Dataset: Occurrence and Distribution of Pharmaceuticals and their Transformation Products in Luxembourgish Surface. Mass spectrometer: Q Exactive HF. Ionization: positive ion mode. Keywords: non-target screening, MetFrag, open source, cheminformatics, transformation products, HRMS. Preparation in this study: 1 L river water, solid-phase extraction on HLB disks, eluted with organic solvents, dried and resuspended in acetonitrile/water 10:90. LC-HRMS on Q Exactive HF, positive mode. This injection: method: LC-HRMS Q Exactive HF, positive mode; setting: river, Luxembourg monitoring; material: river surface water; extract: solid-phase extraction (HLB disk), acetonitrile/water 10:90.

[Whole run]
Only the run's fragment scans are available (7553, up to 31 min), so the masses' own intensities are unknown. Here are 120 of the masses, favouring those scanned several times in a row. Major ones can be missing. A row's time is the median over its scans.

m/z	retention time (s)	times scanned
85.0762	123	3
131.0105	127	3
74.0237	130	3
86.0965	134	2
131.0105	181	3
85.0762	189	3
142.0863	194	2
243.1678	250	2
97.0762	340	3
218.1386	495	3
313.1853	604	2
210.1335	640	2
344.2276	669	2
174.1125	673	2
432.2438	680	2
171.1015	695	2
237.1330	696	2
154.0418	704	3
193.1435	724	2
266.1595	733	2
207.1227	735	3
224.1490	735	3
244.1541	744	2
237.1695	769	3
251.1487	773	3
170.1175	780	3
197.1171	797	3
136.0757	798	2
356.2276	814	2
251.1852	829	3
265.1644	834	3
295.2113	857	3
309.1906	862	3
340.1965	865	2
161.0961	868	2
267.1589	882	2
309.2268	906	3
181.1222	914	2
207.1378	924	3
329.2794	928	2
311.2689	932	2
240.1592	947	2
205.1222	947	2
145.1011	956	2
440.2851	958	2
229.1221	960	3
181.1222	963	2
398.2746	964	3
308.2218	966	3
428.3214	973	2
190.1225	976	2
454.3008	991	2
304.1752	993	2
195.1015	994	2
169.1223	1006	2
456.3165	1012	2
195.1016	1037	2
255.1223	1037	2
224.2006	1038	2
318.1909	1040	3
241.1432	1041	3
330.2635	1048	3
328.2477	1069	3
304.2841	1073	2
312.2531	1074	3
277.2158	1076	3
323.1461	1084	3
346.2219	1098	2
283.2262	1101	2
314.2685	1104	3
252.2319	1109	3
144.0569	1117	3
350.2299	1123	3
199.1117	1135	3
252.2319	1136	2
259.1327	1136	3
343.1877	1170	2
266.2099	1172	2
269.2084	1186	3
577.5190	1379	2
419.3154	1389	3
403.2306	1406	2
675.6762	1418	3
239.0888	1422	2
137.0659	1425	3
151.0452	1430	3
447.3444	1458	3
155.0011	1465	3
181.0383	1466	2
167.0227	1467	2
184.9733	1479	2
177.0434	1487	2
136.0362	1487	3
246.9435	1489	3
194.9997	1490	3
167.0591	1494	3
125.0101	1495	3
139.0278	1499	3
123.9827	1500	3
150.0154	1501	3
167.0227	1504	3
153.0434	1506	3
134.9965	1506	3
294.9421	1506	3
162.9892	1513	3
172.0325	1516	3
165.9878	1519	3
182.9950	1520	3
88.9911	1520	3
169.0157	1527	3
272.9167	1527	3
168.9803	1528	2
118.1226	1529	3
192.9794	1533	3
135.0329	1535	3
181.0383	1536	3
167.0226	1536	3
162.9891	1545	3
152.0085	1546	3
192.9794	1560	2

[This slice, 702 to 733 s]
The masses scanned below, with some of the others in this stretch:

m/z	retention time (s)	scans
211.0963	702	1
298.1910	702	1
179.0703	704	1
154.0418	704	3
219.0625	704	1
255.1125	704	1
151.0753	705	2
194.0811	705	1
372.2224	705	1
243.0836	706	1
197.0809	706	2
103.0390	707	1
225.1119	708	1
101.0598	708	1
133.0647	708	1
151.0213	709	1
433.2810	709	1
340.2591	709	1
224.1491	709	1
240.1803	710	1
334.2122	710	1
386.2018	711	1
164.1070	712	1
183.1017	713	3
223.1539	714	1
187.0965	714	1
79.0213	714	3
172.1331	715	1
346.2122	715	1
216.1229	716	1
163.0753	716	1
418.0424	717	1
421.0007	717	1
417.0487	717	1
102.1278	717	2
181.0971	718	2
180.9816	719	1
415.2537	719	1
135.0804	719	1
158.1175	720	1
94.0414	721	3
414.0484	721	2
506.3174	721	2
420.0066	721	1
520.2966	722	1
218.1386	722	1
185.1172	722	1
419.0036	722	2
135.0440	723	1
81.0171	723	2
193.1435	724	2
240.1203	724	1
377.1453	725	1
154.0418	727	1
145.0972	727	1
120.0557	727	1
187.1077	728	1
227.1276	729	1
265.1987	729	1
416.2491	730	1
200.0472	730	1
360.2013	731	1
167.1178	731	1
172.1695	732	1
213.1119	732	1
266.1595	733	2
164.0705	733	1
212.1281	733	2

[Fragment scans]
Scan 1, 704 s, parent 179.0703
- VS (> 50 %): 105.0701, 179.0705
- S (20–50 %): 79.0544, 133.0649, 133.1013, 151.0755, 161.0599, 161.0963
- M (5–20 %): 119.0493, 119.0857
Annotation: Level 3: related to the [M+H]+ ion of 2-(hydroxymethyl)benzoic acid, O=C(O)c1ccccc1CO, with +C2H2 (+26.0157 Da). Formula C10H10O3, [M+H]+. Treat the relationship as a lead only.
Peak formulas, by exact mass: m/z 79.0544 C6H7+; m/z 105.0701 C8H9+ (C2H2O3 lost); m/z 119.0493 C8H7O+ (C2H4O2 lost); m/z 133.0649 C9H9O+ (CH2O2 lost); m/z 151.0755 C9H11O2+ (CO lost); m/z 161.0599 C10H9O2+ (H2O lost); m/z 179.0705 C10H11O3+ precursor

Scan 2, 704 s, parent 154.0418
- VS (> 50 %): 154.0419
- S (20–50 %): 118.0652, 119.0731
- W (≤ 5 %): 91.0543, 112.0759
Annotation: Ion formula C8H9ClN+; adduct and structure open. Estimated probability 0.99.
Structure candidates for C8H8ClN [M+H]+, most likely first: 0.12 5-chloro-2,3-dihydro-1H-indole, Clc1ccc2c(c1)CCN2; 0.08 4-chloro-2,3-dihydro-1H-indole, Clc1cccc2c1CCN2; 0.07 7-chloro-2,3-dihydro-1H-indole, Clc1cccc2c1NCC2; 0.03 6-chloro-2,3-dihydro-1H-indole, Clc1ccc2c(c1)NCC2; 0.70 other
Peak formulas, by exact mass: m/z 91.0543 C7H7+ (CH2ClN lost); m/z 118.0652 C8H8N+ (HCl lost); m/z 119.0731 C8H9N+•; m/z 154.0419 C8H9ClN+ precursor

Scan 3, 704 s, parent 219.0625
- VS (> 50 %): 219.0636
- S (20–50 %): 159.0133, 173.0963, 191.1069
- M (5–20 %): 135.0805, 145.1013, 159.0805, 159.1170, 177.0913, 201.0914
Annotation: Best ion formula, uncertain: C10H12NaO4+.

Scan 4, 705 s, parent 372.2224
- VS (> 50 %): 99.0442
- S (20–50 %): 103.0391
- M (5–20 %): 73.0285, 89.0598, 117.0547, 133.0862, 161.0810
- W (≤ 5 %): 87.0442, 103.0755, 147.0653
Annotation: Ion C15H34NO9+, likely [M+NH4]+ of C15H30O9; structure open. Estimated probability 0.95. Class: Carboxylic acids and derivatives.
Peak formulas, by exact mass: m/z 73.0285 C3H5O2+; m/z 89.0598 C4H9O2+; m/z 99.0442 C5H7O2+; m/z 103.0391 C4H7O3+; m/z 117.0547 C5H9O3+; m/z 133.0862 C6H13O3+; m/z 147.0653 C6H11O4+; m/z 161.0810 C7H13O4+

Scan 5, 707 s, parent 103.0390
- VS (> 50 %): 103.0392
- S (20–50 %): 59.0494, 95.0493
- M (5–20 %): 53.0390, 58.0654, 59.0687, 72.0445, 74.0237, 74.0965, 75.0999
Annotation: Ion formula C4H7O3+; adduct and structure open. May be an in-source fragment.

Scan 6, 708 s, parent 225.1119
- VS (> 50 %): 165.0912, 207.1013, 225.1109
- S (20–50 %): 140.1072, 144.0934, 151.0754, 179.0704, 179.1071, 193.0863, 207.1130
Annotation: Mass differences fit H2O to 207.1013, CH4O to 193.0863, CH2O2 to 179.1071, C2H4O2 to 165.0912. Formula: undetermined. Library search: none.

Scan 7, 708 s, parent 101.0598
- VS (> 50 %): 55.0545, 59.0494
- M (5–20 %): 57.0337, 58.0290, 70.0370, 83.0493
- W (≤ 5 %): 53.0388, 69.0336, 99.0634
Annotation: Ion formula C5H9O2+; adduct and structure open. Estimated probability 1.00.
Peak formulas, by exact mass: m/z 55.0545 C4H7+ (CH2O2 lost); m/z 57.0337 C3H5O+ (C2H4O lost); m/z 59.0494 C3H7O+ (C2H2O lost); m/z 69.0336 C4H5O+ (CH4O lost); m/z 83.0493 C5H7O+ (H2O lost)

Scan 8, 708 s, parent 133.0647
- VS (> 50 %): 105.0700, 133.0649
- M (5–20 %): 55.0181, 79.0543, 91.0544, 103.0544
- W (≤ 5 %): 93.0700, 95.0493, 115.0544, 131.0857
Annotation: Ion formula C9H9O+; adduct and structure open. Estimated probability 1.00.
Peak formulas, by exact mass: m/z 55.0181 C3H3O+ (C6H6 lost); m/z 79.0543 C6H7+ (C3H2O lost); m/z 91.0544 C7H7+ (C2H2O lost); m/z 103.0544 C8H7+ (CH2O lost); m/z 105.0700 C8H9+ (CO lost); m/z 133.0649 C9H9O+ precursor

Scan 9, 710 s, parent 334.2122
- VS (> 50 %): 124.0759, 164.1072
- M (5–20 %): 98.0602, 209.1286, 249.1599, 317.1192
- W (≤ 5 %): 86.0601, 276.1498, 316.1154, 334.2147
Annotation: Ion C18H28N3O3+, likely [M+H]+ of C18H27N3O3; structure open. Estimated probability 0.91.
Structure candidates for C18H27N3O3 [M+H]+, most likely first: 0.07 O=C1CCCN1C=CCC(CCN1CCCC1=O)N1CCCC1=O (in silico); 0.03 O=C1CCCN1C1CC(N2CCCC2=O)CC(N2CCCC2=O)C1 (in silico); 0.90 other
Peak formulas, by exact mass: m/z 98.0602 C5H8NO+; m/z 124.0759 C7H10NO+; m/z 164.1072 C10H14NO+; m/z 209.1286 C11H17N2O2+; m/z 249.1599 C14H21N2O2+ (C4H7NO lost); m/z 334.2147 C18H28N3O3+ precursor

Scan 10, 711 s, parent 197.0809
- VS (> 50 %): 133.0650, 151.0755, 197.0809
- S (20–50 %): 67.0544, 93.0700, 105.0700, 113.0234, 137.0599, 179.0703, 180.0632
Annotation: Ion formula C10H13O4+; adduct and structure open. Estimated probability 1.00.
Peak formulas, by exact mass: m/z 67.0544 C5H7+; m/z 93.0700 C7H9+; m/z 105.0700 C8H9+ (C2H4O4 lost); m/z 113.0234 C5H5O3+ (C5H8O lost); m/z 133.0650 C9H9O+ (CH2O2 + H2O lost); m/z 137.0599 C8H9O2+ (C2H4O2 lost); m/z 151.0755 C9H11O2+ (CH2O2 lost); m/z 179.0703 C10H11O3+ (H2O lost); m/z 197.0809 C10H13O4+ precursor

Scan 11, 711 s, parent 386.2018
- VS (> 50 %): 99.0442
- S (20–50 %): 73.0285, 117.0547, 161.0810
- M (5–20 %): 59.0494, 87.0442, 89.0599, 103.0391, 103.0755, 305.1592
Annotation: Ion C15H32NO10+, likely [M+NH4]+ of C15H28O10; structure open. Estimated probability 0.94.
Peak formulas, by exact mass: m/z 59.0494 C3H7O+; m/z 73.0285 C3H5O2+; m/z 87.0442 C4H7O2+; m/z 89.0599 C4H9O2+; m/z 99.0442 C5H7O2+; m/z 103.0391 C4H7O3+; m/z 103.0755 C5H11O2+; m/z 117.0547 C5H9O3+; m/z 161.0810 C7H13O4+; m/z 305.1592 C14H25O7+

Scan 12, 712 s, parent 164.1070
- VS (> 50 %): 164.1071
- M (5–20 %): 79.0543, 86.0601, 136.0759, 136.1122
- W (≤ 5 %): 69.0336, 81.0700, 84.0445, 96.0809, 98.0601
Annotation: Ion formula C10H14NO+; adduct and structure open. Estimated probability 0.93.
Peak formulas, by exact mass: m/z 69.0336 C4H5O+ (C6H9N lost); m/z 79.0543 C6H7+ (C4H7NO lost); m/z 81.0700 C6H9+ (C4H5NO lost); m/z 84.0445 C4H6NO+ (C6H8 lost); m/z 86.0601 C4H8NO+ (C6H6 lost); m/z 96.0809 C6H10N+ (C4H4O lost); m/z 98.0601 C5H8NO+ (C5H6 lost); m/z 136.0759 C8H10NO+ (C2H4 lost); m/z 136.1122 C9H14N+ (CO lost); m/z 164.1071 C10H14NO+ precursor

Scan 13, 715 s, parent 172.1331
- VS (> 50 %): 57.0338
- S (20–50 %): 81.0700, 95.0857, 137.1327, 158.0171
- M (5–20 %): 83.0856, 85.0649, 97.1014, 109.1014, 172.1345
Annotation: Ion formula C9H18NO2+; adduct and structure open. Estimated probability 0.97.
Peak formulas, by exact mass: m/z 57.0338 C3H5O+; m/z 81.0700 C6H9+ (C3H9NO2 lost); m/z 83.0856 C6H11+ (C3H7NO2 lost); m/z 85.0649 C5H9O+ (C4H9NO lost); m/z 95.0857 C7H11+ (C2H7NO2 lost); m/z 97.1014 C7H13+ (C2H5NO2 lost); m/z 109.1014 C8H13+ (CH5NO2 lost); m/z 172.1345 C9H18NO2+ precursor

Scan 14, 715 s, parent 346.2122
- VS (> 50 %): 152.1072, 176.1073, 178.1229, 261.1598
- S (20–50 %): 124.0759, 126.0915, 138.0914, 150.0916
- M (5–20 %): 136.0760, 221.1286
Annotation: Ranked ion formulas (unconfirmed): C19H28N3O3+, score 0.71. If right, neutral C19H27N3O3, [M+H]+. Under C19H28N3O3+: fragment formulas: 261.1598 C15H21N2O2+, 221.1286 C12H17N2O2+, 178.1229 C11H16NO+, 176.1073 C11H14NO+, 152.1072 C9H14NO+, 150.0916 C9H12NO+, 138.0914 C8H12NO+, 136.0760 C8H10NO+, 126.0915 C7H12NO+, 124.0759 C7H10NO+. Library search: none.

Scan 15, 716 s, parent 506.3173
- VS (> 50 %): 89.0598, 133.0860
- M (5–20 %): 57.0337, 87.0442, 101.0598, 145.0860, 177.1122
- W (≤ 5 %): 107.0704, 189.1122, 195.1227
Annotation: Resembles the [M+NH4]+ spectrum of undecaethylene glycol (OCCOCCOCCOCCOCCOCCOCCOCCOCCOCCOCCO, m/z 520.3328); the precursor differs by -CH2. Ion C21H48NO12+, neutral C21H44O12. Most simply one CH2 fewer (demethylated form or lower homolog), position undetermined. The formula is firmer than the structure.
Peak formulas, by exact mass: m/z 87.0442 C4H7O2+; m/z 89.0598 C4H9O2+; m/z 133.0860 C6H13O3+; m/z 177.1122 C8H17O4+

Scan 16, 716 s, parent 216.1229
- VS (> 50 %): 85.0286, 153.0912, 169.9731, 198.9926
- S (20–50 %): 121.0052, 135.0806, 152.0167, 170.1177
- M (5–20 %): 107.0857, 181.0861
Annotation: Best ion formula, uncertain: C10H18NO4+. Estimated probability 0.79.
Peak formulas, by exact mass: m/z 85.0286 C4H5O2+; m/z 107.0857 C8H11+; m/z 135.0806 C9H11O+; m/z 153.0912 C9H13O2+ (CH5NO2 lost); m/z 170.1177 C9H16NO2+ (CH2O2 lost); m/z 181.0861 C10H13O3+ (H2O + NH3 lost)

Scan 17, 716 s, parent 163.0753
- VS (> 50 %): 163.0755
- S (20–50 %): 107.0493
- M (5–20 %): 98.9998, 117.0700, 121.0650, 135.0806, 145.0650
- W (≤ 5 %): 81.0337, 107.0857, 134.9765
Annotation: Ion formula C10H11O2+; adduct and structure open. Estimated probability 1.00.
Peak formulas, by exact mass: m/z 81.0337 C5H5O+ (C5H6O lost); m/z 107.0493 C7H7O+ (C3H4O lost); m/z 107.0857 C8H11+ (C2O2 lost); m/z 117.0700 C9H9+ (CH2O2 lost); m/z 121.0650 C8H9O+ (C2H2O lost); m/z 135.0806 C9H11O+ (CO lost); m/z 145.0650 C10H9O+ (H2O lost); m/z 163.0755 C10H11O2+ precursor

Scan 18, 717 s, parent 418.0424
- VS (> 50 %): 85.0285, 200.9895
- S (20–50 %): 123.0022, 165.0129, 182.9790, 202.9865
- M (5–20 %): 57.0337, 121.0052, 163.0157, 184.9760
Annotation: Low-mass fragments fit 85.0285 C4H5O2+, 57.0337 C3H5O+. Formula: undetermined. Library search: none.

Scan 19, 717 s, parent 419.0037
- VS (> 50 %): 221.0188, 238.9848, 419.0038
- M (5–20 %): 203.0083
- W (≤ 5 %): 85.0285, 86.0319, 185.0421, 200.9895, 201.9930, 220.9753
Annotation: [M+Na]+ of C12H19Cl3O8: Sucralose, OCC1OC(OC2(CCl)OC(CCl)C(O)C2O)C(O)C(O)C1Cl, or an isomer much like it. Estimated probability 0.96.
Structure candidates for C12H19Cl3O8 [M+Na]+, most likely first: 0.50 Sucralose, OCC1OC(OC2(CCl)OC(CCl)C(O)C2O)C(O)C(O)C1Cl; 0.50 other
Peak formulas, by exact mass: m/z 203.0083 C6H9ClNaO4+; m/z 221.0188 C6H11ClNaO5+; m/z 238.9848 C6H10Cl2NaO4+; m/z 419.0038 C12H19Cl3NaO8+ precursor

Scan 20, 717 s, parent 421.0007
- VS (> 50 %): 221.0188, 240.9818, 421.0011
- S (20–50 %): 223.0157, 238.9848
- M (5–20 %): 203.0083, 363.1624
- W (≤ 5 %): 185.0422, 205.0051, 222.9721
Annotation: Tentatively Sucralose, OCC1OC(OC2(CCl)OC(CCl)C(O)C2O)C(O)C(O)C1Cl or a related isomer (C12H19Cl3O8, [M+Na]+). What was isolated is the M+2 isotope of that ion. Estimated probability 0.63.

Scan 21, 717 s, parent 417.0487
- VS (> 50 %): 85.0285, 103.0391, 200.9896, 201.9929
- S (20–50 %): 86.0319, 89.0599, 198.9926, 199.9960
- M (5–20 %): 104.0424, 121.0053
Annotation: Low-mass fragments fit 103.0391 C4H7O3+, 89.0599 C4H9O2+, 85.0285 C4H5O2+. Possible markers: 89.0599 (polyethylene glycol unit). Formula: undetermined. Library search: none.

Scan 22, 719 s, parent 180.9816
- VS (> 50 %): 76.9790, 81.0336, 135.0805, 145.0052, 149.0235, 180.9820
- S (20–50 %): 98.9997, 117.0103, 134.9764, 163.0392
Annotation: Best ion formula, uncertain: C6H7Cl2O2+. Estimated probability 0.77.
Structure candidates for C6H6Cl2O2 [M+H]+, most likely first: 0.36 1,6-dichlorohex-3-ene-2,5-dione, O=C(C=CC(=O)CCl)CCl; 0.04 4-chlorobut-2-ynyl 2-chloroacetate, O=C(CCl)OCC#CCCl; 0.03 4-(chloromethyl)-3-(chloromethylidene)oxolan-2-one, O=C1OCC(CCl)C1=CCl; 0.57 other
Peak formulas, by exact mass: m/z 76.9790 C2H2ClO+; m/z 81.0336 C5H5O+ (CH2Cl2O lost); m/z 98.9997 C5H4Cl+ (CH3ClO2 lost); m/z 117.0103 C5H6ClO+ (CHClO lost); m/z 134.9764 C5H5Cl2+ (CH2O2 lost); m/z 145.0052 C6H6ClO2+ (HCl lost); m/z 180.9820 C6H7Cl2O2+ precursor

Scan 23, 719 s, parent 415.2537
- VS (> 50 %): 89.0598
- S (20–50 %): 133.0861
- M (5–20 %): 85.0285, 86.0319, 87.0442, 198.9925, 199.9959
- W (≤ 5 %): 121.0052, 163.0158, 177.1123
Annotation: Tentatively Nonaethylene glycol, OCCOCCOCCOCCOCCOCCOCCOCCOCCO (C18H38O10, [M+H]+). Estimated probability 0.61. Class: Organooxygen compounds.
Structure candidates for C18H38O10 [M+H]+, most likely first: 0.61 Nonaethylene glycol, OCCOCCOCCOCCOCCOCCOCCOCCOCCO; 0.39 other
Peak formulas, by exact mass: m/z 85.0285 C4H5O2+; m/z 87.0442 C4H7O2+; m/z 89.0598 C4H9O2+; m/z 133.0861 C6H13O3+

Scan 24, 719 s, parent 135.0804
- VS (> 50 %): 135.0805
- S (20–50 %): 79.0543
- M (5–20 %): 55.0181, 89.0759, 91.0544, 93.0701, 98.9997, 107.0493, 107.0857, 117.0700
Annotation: Ion formula C9H11O+; adduct and structure open. Estimated probability 1.00.
Peak formulas, by exact mass: m/z 55.0181 C3H3O+ (C6H8 lost); m/z 79.0543 C6H7+ (C3H4O lost); m/z 91.0544 C7H7+ (C2H4O lost); m/z 93.0701 C7H9+ (C2H2O lost); m/z 107.0493 C7H7O+ (C2H4 lost); m/z 107.0857 C8H11+ (CO lost); m/z 117.0700 C9H9+ (H2O lost); m/z 135.0805 C9H11O+ precursor

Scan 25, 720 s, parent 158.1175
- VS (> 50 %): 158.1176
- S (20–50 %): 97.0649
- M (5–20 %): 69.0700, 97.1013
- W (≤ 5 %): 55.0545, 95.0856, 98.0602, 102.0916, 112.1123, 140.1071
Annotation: Ion formula C8H16NO2+; adduct and structure open. Estimated probability 1.00.
Peak formulas, by exact mass: m/z 55.0545 C4H7+; m/z 69.0700 C5H9+ (C3H7NO2 lost); m/z 95.0856 C7H11+ (CH5NO2 lost); m/z 97.0649 C6H9O+ (C2H7NO lost); m/z 97.1013 C7H13+ (CH3NO2 lost); m/z 98.0602 C5H8NO+ (C3H8O lost); m/z 102.0916 C5H12NO+ (C3H4O lost); m/z 112.1123 C7H14N+ (CH2O2 lost); m/z 140.1071 C8H14NO+ (H2O lost); m/z 158.1176 C8H16NO2+ precursor

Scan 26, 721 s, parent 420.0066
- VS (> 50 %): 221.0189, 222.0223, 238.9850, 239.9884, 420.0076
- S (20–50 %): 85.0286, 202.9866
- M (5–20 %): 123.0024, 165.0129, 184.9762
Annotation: Tentatively Sucralose, OCC1OC(OC2(CCl)OC(CCl)C(O)C2O)C(O)C(O)C1Cl or a related isomer (C12H19Cl3O8, [M+Na]+). What was isolated is the M+1 isotope of that ion. Estimated probability 0.66.

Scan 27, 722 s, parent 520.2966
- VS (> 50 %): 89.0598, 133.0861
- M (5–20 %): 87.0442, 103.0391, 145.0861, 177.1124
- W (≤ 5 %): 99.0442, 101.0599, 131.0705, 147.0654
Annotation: Ion C21H46NO13+, likely [M+NH4]+ of C21H42O13; structure open. Estimated probability 0.97.
Peak formulas, by exact mass: m/z 87.0442 C4H7O2+; m/z 89.0598 C4H9O2+; m/z 101.0599 C5H9O2+; m/z 103.0391 C4H7O3+; m/z 133.0861 C6H13O3+; m/z 145.0861 C7H13O3+; m/z 177.1124 C8H17O4+

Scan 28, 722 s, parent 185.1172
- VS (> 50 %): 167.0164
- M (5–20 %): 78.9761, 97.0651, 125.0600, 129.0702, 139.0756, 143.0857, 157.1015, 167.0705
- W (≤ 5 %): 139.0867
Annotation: Low-mass fragments fit 125.0600 C7H9O2+, 97.0651 C6H9O+. Formula: undetermined. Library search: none.

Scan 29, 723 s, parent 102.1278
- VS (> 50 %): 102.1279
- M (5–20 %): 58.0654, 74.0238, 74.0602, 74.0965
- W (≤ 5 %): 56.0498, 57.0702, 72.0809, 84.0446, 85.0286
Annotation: Ion C6H16N+, likely [M+H]+ of C6H15N; structure open. Estimated probability 0.99. Class: Organonitrogen compounds.
Structure candidates for C6H15N [M+H]+, most likely first: 0.57 Triethylamine, CCN(CC)CC; 0.04 hexylamine, CCCCCCN; 0.39 other
Peak formulas, by exact mass: m/z 57.0702 C4H9+ (C2H7N lost); m/z 58.0654 C3H8N+ (C3H8 lost); m/z 72.0809 C4H10N+ (C2H6 lost); m/z 74.0965 C4H12N+ (C2H4 lost); m/z 102.1279 C6H16N+ precursor

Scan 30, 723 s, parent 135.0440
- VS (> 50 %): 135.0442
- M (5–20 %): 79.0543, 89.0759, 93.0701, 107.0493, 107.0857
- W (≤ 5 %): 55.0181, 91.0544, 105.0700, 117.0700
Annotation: Ion formula C8H7O2+; adduct and structure open.

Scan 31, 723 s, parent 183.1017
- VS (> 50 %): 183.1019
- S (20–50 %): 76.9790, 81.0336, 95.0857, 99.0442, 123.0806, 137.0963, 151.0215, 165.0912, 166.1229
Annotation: Ion formula C10H15O3+; adduct and structure open. Estimated probability 1.00.
Peak formulas, by exact mass: m/z 81.0336 C5H5O+; m/z 95.0857 C7H11+ (C3H4O3 lost); m/z 99.0442 C5H7O2+ (C5H8O lost); m/z 123.0806 C8H11O+ (C2H4O2 lost); m/z 137.0963 C9H13O+ (CH2O2 lost); m/z 165.0912 C10H13O2+ (H2O lost); m/z 183.1019 C10H15O3+ precursor

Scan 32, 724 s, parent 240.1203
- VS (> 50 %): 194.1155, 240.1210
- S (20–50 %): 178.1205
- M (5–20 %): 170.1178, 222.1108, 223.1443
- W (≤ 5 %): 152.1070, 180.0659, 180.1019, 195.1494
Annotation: Ion C10H19NNaO4+, likely [M+Na]+ of C10H19NO4; structure open. Estimated probability 0.91.
Peak formulas, by exact mass: m/z 170.1178 C9H16NO2+ (CH3NaO2 lost); m/z 178.1205 C9H17NNaO+ (CH2O3 lost); m/z 194.1155 C9H17NNaO2+ (CH2O2 lost); m/z 222.1108 C10H17NNaO3+ (H2O lost); m/z 240.1210 C10H19NNaO4+ precursor

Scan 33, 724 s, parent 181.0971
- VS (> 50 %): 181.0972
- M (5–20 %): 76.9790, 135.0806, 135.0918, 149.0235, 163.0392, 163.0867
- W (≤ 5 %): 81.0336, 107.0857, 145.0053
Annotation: Best ion formula, uncertain: C9H13N2O2+.

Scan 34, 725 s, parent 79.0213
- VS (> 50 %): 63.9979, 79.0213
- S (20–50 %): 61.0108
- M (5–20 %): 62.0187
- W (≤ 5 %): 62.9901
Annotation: Dimethyl sulfoxide, C[S+](C)[O-]; C2H6OS, [M+H]+. No standard was run. Estimated probability 0.90.
Structure candidates for C2H6OS [M+H]+, most likely first: 0.90 Dimethyl sulfoxide, C[S+](C)[O-]; 0.10 other
Peak formulas, by exact mass: m/z 61.0108 C2H5S+ (H2O lost); m/z 79.0213 C2H7OS+ precursor

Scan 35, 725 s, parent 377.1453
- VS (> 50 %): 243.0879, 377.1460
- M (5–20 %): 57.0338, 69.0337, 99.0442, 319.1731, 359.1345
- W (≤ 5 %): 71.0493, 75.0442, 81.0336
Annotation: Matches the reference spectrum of Riboflavin. Formula C17H20N4O6, ion [M+H]+, structure Cc1cc2nc3c(=O)[nH]c(=O)nc-3n(CC(O)C(O)C(O)CO)c2cc1C.
Peak formulas, by exact mass: m/z 57.0338 C3H5O+; m/z 69.0337 C4H5O+; m/z 71.0493 C4H7O+; m/z 75.0442 C3H7O2+; m/z 81.0336 C5H5O+; m/z 99.0442 C5H7O2+; m/z 359.1345 C17H19N4O5+ (H2O lost); m/z 377.1460 C17H21N4O6+ precursor

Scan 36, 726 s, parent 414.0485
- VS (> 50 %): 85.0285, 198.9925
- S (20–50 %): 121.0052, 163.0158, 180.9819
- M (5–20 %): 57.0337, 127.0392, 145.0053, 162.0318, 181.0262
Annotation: Appears at about the same time as scan 19, and together they fit one molecule, C12H19Cl3O8, as [M+Na]+ there and [M+NH4]+ here. [M+NH4]+, C12H19Cl3O8, OCC1OC(OC2(CCl)OC(CCl)C(O)C2O)C(O)C(O)C1Cl, Sucralose [level 2] No standard was run, so an isomer is possible.
Peak formulas, by exact mass: m/z 85.0285 C4H5O2+; m/z 121.0052 C4H6ClO2+; m/z 127.0392 C6H7O3+; m/z 145.0053 C6H6ClO2+; m/z 162.0318 C6H9ClNO2+; m/z 163.0158 C6H8ClO3+; m/z 180.9819 C6H7Cl2O2+; m/z 198.9925 C6H9Cl2O3+

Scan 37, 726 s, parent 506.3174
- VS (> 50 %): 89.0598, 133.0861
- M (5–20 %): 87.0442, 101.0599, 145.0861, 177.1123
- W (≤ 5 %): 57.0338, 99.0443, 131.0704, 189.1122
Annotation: Ion C21H48NO12+, likely [M+NH4]+ of C21H44O12; structure open. Estimated probability 0.99.
Structure candidates for C21H44O12 [M+NH4]+, most likely first: 0.06 OCCOCCOCCOCCOCCOCC(O)COCCOCCOCCOCCO (in silico); 0.06 OCCOCCOCCOCCOCCOCCOCC(O)COCCOCCOCCO (in silico); 0.88 other
Peak formulas, by exact mass: m/z 57.0338 C3H5O+; m/z 87.0442 C4H7O2+; m/z 89.0598 C4H9O2+; m/z 101.0599 C5H9O2+; m/z 133.0861 C6H13O3+; m/z 145.0861 C7H13O3+; m/z 177.1123 C8H17O4+

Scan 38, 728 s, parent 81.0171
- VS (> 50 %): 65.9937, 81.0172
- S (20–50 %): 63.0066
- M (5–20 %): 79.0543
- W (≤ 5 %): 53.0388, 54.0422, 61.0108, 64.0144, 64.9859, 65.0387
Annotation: Mass differences fit H2O to 63.0066. Formula: undetermined. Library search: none.

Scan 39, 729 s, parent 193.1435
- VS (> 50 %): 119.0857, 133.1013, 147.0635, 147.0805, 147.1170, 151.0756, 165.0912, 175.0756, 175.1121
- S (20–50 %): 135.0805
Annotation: Ion formula C9H21O4+; adduct and structure open. A better scan would help confirm this.

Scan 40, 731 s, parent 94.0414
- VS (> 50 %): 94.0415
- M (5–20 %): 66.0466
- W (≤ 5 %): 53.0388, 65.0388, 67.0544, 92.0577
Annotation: Mass differences fit CO to 66.0466. Low-mass fragments fit 65.0388 C5H5+. Formula: undetermined. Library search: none.

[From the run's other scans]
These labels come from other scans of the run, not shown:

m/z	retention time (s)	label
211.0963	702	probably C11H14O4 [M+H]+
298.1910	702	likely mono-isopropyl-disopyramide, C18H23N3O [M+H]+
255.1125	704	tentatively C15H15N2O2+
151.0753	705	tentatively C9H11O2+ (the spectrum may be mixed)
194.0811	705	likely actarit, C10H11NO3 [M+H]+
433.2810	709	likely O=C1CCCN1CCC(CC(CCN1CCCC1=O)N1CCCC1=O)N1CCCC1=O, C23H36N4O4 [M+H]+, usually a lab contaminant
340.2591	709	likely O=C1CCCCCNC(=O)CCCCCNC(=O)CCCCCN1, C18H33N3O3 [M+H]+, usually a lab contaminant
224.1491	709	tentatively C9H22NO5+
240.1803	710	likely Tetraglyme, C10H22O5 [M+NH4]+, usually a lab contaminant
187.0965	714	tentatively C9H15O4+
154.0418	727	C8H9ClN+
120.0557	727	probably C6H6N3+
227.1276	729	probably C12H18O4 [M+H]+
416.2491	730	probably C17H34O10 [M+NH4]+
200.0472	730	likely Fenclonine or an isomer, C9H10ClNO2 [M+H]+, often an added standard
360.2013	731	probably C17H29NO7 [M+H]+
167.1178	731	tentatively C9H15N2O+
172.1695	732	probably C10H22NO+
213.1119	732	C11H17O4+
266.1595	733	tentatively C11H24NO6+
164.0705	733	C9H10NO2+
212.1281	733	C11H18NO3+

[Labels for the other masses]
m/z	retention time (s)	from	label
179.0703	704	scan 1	probably C10H10O3 [M+H]+
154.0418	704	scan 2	C8H9ClN+
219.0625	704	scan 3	tentatively C10H12NaO4+
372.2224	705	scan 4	probably C15H30O9 [M+NH4]+
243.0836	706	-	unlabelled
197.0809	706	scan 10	C10H13O4+
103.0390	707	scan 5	probably C4H7O3+
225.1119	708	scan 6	unlabelled
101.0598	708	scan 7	C5H9O2+
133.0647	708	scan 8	C9H9O+
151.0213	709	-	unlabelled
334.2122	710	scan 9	probably C18H27N3O3 [M+H]+
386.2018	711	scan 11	probably C15H28O10 [M+NH4]+
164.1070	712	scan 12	C10H14NO+
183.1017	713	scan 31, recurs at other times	C10H15O3+ (perhaps background, or a peak's tail)
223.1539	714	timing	probably [M+H]+ of the molecule that gives 240.1803 (likely Tetraglyme), usually a lab contaminant
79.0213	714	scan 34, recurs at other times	Dimethyl sulfoxide, C2H6OS [M+H]+, usually a lab contaminant (perhaps background, or a peak's tail)
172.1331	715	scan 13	C9H18NO2+
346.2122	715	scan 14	unlabelled
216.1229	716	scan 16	tentatively C10H18NO4+
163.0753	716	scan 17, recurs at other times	C10H11O2+ (perhaps background, or a peak's tail)
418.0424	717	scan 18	unlabelled
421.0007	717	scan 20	perhaps an isotope peak of C12H19Cl3NaO8+
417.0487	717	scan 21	unlabelled
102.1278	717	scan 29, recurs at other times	probably C6H15N [M+H]+ (perhaps background, or a peak's tail)
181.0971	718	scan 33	tentatively C9H13N2O2+
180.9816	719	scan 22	tentatively C6H7Cl2O2+
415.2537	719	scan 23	tentatively Nonaethylene glycol, C18H38O10 [M+H]+, usually a lab contaminant
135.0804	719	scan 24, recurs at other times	C9H11O+ (perhaps background, or a peak's tail)
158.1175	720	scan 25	C8H16NO2+
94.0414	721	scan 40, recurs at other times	unlabelled (perhaps background, or a peak's tail)
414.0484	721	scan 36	putatively Sucralose or an isomer, C12H19Cl3O8 [M+NH4]+
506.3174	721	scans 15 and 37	probably C21H44O12 [M+NH4]+, in a PEG-type series, so probably a contaminant
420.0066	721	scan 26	perhaps an isotope peak of C12H19Cl3NaO8+
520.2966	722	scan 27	probably C21H42O13 [M+NH4]+, in a PEG-type series, so probably a contaminant
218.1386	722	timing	probably [M+H]+ of the molecule that gives 240.1203 (C10H19NO4)
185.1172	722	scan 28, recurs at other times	unlabelled (perhaps background, or a peak's tail)
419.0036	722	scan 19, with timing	probably [M+Na]+ of the molecule that gives 414.0484 (putatively Sucralose or an isomer)
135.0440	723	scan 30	probably C8H7O2+
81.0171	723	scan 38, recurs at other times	unlabelled (perhaps background, or a peak's tail)
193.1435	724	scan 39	probably C9H21O4+, in a PEG-type series, so probably a contaminant
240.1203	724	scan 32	probably C10H19NO4 [M+Na]+
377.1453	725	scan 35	putatively Riboflavin, C17H20N4O6 [M+H]+
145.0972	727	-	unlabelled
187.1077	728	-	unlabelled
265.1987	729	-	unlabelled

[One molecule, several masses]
- At 710 s, 2 masses probably come from one molecule, likely Tetraglyme (C10H22O5), usually a lab contaminant: 240.1803 [M+NH4]+ and 223.1539 [M+H]+.
- At 721 s, 2 masses probably come from one molecule, putatively Sucralose or an isomer (C12H19Cl3O8): 414.0484 [M+NH4]+ and 419.0036 [M+Na]+.
- At 724 s, 2 masses probably come from one molecule, C10H19NO4: 240.1203 [M+Na]+ and 218.1386 [M+H]+.